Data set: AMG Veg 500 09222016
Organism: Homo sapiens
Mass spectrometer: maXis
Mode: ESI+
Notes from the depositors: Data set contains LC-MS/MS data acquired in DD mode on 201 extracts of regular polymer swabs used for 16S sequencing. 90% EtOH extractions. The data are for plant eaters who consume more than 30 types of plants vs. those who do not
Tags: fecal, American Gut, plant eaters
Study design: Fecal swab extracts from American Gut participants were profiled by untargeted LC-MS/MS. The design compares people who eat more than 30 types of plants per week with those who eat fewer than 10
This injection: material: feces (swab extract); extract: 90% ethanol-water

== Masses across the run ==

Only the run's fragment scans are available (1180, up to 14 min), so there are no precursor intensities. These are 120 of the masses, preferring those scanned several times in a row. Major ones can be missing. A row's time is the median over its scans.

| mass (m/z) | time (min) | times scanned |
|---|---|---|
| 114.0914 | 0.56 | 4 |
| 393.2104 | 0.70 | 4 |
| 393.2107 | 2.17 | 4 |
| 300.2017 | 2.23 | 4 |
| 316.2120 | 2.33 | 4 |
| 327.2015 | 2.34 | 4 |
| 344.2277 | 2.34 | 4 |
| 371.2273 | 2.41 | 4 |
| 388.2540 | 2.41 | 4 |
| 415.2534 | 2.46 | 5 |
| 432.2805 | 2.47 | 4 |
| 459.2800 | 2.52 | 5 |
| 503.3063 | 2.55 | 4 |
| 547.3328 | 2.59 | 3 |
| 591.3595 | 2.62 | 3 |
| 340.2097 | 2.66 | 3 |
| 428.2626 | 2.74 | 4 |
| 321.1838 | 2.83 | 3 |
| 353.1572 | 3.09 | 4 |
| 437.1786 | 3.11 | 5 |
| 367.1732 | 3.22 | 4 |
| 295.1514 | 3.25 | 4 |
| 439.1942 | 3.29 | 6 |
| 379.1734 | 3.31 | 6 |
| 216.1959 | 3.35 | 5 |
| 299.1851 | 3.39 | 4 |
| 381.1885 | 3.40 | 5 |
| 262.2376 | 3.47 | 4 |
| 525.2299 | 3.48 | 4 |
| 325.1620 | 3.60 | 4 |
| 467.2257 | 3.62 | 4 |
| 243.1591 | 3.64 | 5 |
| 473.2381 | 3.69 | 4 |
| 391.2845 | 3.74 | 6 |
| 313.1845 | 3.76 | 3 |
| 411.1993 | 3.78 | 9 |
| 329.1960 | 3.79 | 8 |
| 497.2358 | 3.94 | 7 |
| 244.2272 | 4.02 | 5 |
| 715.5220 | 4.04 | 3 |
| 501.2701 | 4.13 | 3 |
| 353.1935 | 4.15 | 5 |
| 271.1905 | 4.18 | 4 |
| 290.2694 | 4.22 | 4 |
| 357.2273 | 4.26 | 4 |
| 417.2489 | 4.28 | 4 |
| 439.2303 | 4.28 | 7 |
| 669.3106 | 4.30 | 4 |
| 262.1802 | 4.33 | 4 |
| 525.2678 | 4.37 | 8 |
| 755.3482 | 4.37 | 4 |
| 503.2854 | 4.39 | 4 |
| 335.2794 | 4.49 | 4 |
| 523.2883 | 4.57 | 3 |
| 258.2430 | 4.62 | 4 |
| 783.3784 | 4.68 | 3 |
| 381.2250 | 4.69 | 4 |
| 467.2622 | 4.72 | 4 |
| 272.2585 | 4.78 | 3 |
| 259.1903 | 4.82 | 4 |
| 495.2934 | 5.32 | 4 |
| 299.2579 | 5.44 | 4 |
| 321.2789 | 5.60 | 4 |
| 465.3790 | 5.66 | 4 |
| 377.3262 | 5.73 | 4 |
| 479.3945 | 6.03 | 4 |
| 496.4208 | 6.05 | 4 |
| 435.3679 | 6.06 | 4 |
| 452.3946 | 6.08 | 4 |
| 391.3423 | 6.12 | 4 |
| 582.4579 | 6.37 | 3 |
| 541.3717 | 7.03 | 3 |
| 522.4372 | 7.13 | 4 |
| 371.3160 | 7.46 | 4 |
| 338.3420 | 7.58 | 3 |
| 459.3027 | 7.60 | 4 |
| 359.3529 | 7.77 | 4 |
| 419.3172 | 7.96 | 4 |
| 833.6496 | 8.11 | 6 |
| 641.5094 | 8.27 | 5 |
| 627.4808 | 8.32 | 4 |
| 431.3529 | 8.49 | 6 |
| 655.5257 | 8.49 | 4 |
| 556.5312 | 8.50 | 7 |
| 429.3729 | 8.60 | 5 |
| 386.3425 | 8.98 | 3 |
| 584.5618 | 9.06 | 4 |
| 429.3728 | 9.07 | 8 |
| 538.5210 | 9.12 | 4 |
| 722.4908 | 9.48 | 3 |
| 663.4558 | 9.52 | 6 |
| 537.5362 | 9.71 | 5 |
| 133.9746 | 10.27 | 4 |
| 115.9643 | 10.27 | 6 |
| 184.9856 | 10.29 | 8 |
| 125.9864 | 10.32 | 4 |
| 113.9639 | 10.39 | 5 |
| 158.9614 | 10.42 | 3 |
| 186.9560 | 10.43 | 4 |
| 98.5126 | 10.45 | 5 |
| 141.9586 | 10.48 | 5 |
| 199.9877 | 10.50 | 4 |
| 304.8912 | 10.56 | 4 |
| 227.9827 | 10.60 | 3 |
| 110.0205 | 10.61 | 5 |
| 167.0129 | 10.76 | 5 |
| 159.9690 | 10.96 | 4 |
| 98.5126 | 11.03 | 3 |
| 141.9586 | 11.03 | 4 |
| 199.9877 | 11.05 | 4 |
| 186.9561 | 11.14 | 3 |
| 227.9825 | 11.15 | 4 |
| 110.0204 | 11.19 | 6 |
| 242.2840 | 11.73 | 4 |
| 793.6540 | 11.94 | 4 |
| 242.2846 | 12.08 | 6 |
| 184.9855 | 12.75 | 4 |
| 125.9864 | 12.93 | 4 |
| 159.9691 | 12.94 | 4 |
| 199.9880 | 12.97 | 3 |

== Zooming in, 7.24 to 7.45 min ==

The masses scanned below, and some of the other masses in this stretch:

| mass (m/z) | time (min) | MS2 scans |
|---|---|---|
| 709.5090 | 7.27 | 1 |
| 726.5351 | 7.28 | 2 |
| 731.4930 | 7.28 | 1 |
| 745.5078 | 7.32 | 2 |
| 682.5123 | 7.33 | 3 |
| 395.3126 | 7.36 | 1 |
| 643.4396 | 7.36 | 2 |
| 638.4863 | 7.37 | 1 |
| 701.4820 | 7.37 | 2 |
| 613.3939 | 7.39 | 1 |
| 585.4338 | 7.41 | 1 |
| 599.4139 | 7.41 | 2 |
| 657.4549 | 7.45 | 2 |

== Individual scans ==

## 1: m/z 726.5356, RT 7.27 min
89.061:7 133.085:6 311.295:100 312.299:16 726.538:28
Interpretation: Ion C37H76NO12+, likely [M+NH4]+ of C37H72O12; structure open.
Candidates for C37H72O12 [M+NH4]+, with the chance of each:
CCCCCCCCCCCCCCCCCC(=O)OCCOCCOCCOCCOCCOCCOCCOCCOCCC(=O)O, p=45%
CCCCCCCCCCCCCCCCCC(=O)OCCOCCOCCOCCOCCOCCOCCOCCOCC(=O)OC, p=20%
not listed, p=35%
Peak formulas, by exact mass:
89.061: C4H9O2+
133.085: C6H13O3+
311.295: C20H39O2+
726.538: C37H76NO12+ precursor

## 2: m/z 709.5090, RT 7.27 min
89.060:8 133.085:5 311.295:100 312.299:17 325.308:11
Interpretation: Comes out with scan 1, and the two masses fit one molecule, C37H72O12, as [M+NH4]+ there and [M+H]+ here. So this ion is probably C37H73O12+.
Candidates for C37H72O12 [M+H]+, with the chance of each:
CCCCCCCCCCCCCCCCCC(=O)OCCOCCOCCOCCOCCOCCOCCOCCOCCC(=O)O, p=37%
CCCCCCCCCCCCCCCCCC(=O)OCCOCCOCCOCCOCCOCCOCCOCCOCC(=O)OC, p=19%
not listed, p=44%
Peak formulas, by exact mass:
89.060: C4H9O2+
133.085: C6H13O3+
311.295: C20H39O2+

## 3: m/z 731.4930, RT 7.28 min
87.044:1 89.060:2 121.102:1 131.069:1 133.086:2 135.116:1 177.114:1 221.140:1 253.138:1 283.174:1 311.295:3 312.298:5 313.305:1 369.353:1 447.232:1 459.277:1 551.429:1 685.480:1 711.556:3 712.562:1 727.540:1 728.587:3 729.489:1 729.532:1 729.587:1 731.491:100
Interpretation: Appears at about the same time as scan 1, and together they fit one molecule, C37H72O12, as [M+NH4]+ there and [M+Na]+ here. So this ion is probably C37H72NaO12+.

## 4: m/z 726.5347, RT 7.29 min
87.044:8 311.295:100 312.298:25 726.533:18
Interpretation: Ion C37H76NO12+, likely [M+NH4]+ of C37H72O12; structure open.
Candidates for C37H72O12 [M+NH4]+, with the chance of each:
CCCCCCCCCCCCCCCCCC(=O)OCCOCCOCCOCCOCCOCCOCCOCCOCCC(=O)O, p=45%
CCCCCCCCCCCCCCCCCC(=O)OCCOCCOCCOCCOCCOCCOCCOCCOCC(=O)OC, p=20%
not listed, p=35%
Peak formulas, by exact mass:
87.044: C4H7O2+
311.295: C20H39O2+
726.533: C37H76NO12+ precursor

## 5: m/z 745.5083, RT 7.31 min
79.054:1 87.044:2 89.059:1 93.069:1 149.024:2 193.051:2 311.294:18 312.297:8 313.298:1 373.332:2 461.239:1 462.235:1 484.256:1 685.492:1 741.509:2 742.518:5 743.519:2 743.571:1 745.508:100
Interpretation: Likely CCCCCCCCCCCCCCCCCC(=O)OCCOCCOCCOCCOCCOCCOCCOCCOCCOC(C)=O or a close isomer (C38H74O12, [M+Na]+).
Peak formulas, by exact mass:
79.054: C6H7+
87.044: C4H7O2+
93.069: C7H9+
149.024: C8H5O3+
311.294: C20H39O2+
373.332: C22H45O4+
461.239: C20H38NaO10+
685.492: C38H69O10+
745.508: C38H74NaO12+ precursor

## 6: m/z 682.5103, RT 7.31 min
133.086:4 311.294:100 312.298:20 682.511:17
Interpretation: Tentative composition C35H72NO11+.
Candidates for C35H68O11 [M+NH4]+, with the chance of each:
CCCCCCCCCCCCCCCCCC(=O)OCCOCCOCCOCCOCCOCCOCCOCC(=O)OC, p=12%
CCCCCCCCCCCCCCCCCC(=O)OCCOCCOCCOCCOCCOCCOCCOCCC(=O)O, p=6%
CCCCCCCCCCCCCCCCCC(=O)OCCOCCOCCOCCOCCOCCOCCOCCOC=O (in silico), p=5%
not listed, p=77%
Peak formulas, by exact mass:
133.086: C6H13O3+
311.294: C20H39O2+
682.511: C35H72NO11+ precursor

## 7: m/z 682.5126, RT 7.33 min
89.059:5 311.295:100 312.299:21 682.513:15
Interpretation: Tentative composition C35H72NO11+.
Candidates for C35H68O11 [M+NH4]+, with the chance of each:
CCCCCCCCCCCCCCCCCC(=O)OCCOCCOCCOCCOCCOCCOCCOCC(=O)OC, p=12%
CCCCCCCCCCCCCCCCCC(=O)OCCOCCOCCOCCOCCOCCOCCOCCC(=O)O, p=6%
CCCCCCCCCCCCCCCCCC(=O)OCCOCCOCCOCCOCCOCCOCCOCCOC=O (in silico), p=5%
not listed, p=77%
Peak formulas, by exact mass:
89.059: C4H9O2+
311.295: C20H39O2+
682.513: C35H72NO11+ precursor

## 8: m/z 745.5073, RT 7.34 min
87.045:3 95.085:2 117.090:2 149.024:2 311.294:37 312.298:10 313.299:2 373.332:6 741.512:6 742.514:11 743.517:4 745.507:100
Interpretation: Likely CCCCCCCCCCCCCCCCCC(=O)OCCOCCOCCOCCOCCOCCOCCOCCOCCOC(C)=O or a close isomer (C38H74O12, [M+Na]+).
Peak formulas, by exact mass:
87.045: C4H7O2+
95.085: C7H11+
117.090: C6H13O2+
149.024: C8H5O3+
311.294: C20H39O2+
373.332: C22H45O4+
745.507: C38H74NaO12+ precursor

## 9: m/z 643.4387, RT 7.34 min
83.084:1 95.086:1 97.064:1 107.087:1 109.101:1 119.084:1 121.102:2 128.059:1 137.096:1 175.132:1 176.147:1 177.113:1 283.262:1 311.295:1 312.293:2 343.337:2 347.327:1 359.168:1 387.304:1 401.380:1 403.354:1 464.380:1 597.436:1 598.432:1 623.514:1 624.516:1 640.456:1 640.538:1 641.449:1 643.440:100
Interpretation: Composition C33H64NaO10+; not identified further. Another ion of the same compound would help confirm this.
Peak formulas, by exact mass:
95.086: C7H11+
107.087: C8H11+
109.101: C8H13+
121.102: C9H13+
137.096: C9H13O+
177.113: C8H17O4+
283.262: C18H35O2+
311.295: C20H39O2+
343.337: C25H43+
347.327: C22H44NaO+
359.168: C15H28NaO8+
403.354: C25H48NaO2+
597.436: C32H62NaO8+ (CH2O2 lost)
643.440: C33H64NaO10+ precursor

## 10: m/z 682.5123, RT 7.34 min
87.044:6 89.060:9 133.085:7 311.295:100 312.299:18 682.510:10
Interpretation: By mass alone: 89.060 C4H9O2+, 87.044 C4H7O2+.

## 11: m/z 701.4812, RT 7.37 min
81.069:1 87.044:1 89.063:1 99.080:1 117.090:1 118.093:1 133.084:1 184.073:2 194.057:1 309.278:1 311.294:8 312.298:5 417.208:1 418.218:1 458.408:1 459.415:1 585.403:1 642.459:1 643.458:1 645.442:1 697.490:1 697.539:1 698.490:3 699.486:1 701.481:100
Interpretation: Likely CCCCCCCCCCCCCCCCCC(=O)OCCOCCOCCOCCOCCOCCOCCOCCOC(C)=O or a close isomer (C36H70O11, [M+Na]+).
Peak formulas, by exact mass:
81.069: C6H9+
87.044: C4H7O2+
99.080: C6H11O+
311.294: C20H39O2+
417.208: C18H34NaO9+
701.481: C36H70NaO11+ precursor

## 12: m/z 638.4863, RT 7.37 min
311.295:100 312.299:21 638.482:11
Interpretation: [M+NH4]+ of C33H64O10; a weak lead is CCCCCCCCCCCCCCCCCC(=O)OCCOCCOCCOCCOCCOCCOCCC(=O)O or something close to it.
Candidates for C33H64O10 [M+NH4]+, with the chance of each:
CCCCCCCCCCCCCCCCCC(=O)OCCOCCOCCOCCOCCOCCOCCC(=O)O, p=39%
CCCCCCCCCCCCCCCCCC(=O)OCCOCCOCCOCCOCCOCCOCC(=O)OC, p=7%
CCCCCCCCCCCCCCCCCC(=O)OCCOCC(OCCO)C1OCC(OCCO)C1OCCCO, p=3%
not listed, p=51%
Peak formulas, by exact mass:
311.295: C20H39O2+
638.482: C33H68NO10+ precursor

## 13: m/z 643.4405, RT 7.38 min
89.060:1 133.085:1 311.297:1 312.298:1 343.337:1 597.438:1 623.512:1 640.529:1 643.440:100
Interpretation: Elutes with scan 12, and together they fit one molecule, C33H64O10, as [M+NH4]+ there and [M+Na]+ here. So this ion is probably C33H64NaO10+.

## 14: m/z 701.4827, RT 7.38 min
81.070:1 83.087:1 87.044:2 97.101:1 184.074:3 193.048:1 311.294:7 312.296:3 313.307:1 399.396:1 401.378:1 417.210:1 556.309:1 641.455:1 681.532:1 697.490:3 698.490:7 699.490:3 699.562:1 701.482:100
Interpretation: By mass alone: 97.101 C7H13+, 87.044 C4H7O2+, 81.070 C6H9+.

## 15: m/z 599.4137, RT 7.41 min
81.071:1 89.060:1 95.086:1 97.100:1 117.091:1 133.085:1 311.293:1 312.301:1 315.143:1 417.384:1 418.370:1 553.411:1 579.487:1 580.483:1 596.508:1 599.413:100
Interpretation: Tentative composition C33H59O9+.
Peak formulas, by exact mass:
81.071: C6H9+
95.086: C7H11+
117.091: C6H13O2+
311.293: C20H39O2+
315.143: C15H23O7+
553.411: C32H57O7+ (CH2O2 lost)
599.413: C33H59O9+ precursor

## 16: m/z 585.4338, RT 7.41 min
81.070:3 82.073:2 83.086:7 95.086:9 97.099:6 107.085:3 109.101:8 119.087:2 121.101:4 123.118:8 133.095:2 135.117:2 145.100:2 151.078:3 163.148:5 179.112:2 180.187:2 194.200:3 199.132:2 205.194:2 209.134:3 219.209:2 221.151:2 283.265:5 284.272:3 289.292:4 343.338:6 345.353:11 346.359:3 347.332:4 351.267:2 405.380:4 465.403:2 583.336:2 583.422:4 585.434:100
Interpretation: By mass alone: 163.148 C12H19+, 135.117 C10H15+, 123.118 C9H15+, 121.101 C9H13+, 109.101 C8H13+, 95.086 C7H11+, 83.086 C6H11+, 81.070 C6H9+.

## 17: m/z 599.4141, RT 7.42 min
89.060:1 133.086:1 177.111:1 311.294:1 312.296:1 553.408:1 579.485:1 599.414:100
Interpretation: Tentative composition C33H59O9+. This scan alone may not settle the call.
Peak formulas, by exact mass:
311.294: C20H39O2+
553.408: C32H57O7+ (CH2O2 lost)
599.414: C33H59O9+ precursor

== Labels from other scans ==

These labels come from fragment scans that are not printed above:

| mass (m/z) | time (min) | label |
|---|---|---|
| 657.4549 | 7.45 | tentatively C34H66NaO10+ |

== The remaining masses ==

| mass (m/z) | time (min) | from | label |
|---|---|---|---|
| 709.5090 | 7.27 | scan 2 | probably C37H72O12 [M+H]+ |
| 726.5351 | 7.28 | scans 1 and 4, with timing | probably [M+NH4]+ of the molecule that gives 709.5090 (C37H72O12) |
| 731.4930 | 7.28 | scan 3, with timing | probably [M+Na]+ of the molecule that gives 709.5090 (C37H72O12) |
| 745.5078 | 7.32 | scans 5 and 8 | likely CCCCCCCCCCCCCCCCCC(=O)OCCOCCOCCOCCOCCOCCOCCOCCOCCOC(C)=O or an isomer, C38H74O12 [M+Na]+, usually a lab contaminant |
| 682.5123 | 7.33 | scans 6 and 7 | tentatively C35H72NO11+ |
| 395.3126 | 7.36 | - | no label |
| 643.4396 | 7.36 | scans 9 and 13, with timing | probably [M+Na]+ of the molecule that gives 638.4863 (C33H64O10), usually a lab contaminant |
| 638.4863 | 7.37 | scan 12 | tentatively CCCCCCCCCCCCCCCCCC(=O)OCCOCCOCCOCCOCCOCCOCCC(=O)O or an isomer, C33H64O10 [M+NH4]+, usually a lab contaminant |
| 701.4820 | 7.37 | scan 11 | likely CCCCCCCCCCCCCCCCCC(=O)OCCOCCOCCOCCOCCOCCOCCOCCOC(C)=O or an isomer, C36H70O11 [M+Na]+, usually a lab contaminant |
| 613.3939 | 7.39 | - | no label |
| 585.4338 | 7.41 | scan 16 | no label |
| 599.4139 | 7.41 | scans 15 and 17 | tentatively C33H59O9+ |

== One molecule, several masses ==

- At 7.27 min, 3 masses probably come from one molecule, C37H72O12: 709.5090 [M+H]+, 731.4930 [M+Na]+ and 726.5351 [M+NH4]+.
- At 7.37 min, 2 masses probably come from one molecule, tentatively CCCCCCCCCCCCCCCCCC(=O)OCCOCCOCCOCCOCCOCCOCCC(=O)O or an isomer (C33H64O10), usually a lab contaminant: 638.4863 [M+NH4]+ and 643.4396 [M+Na]+.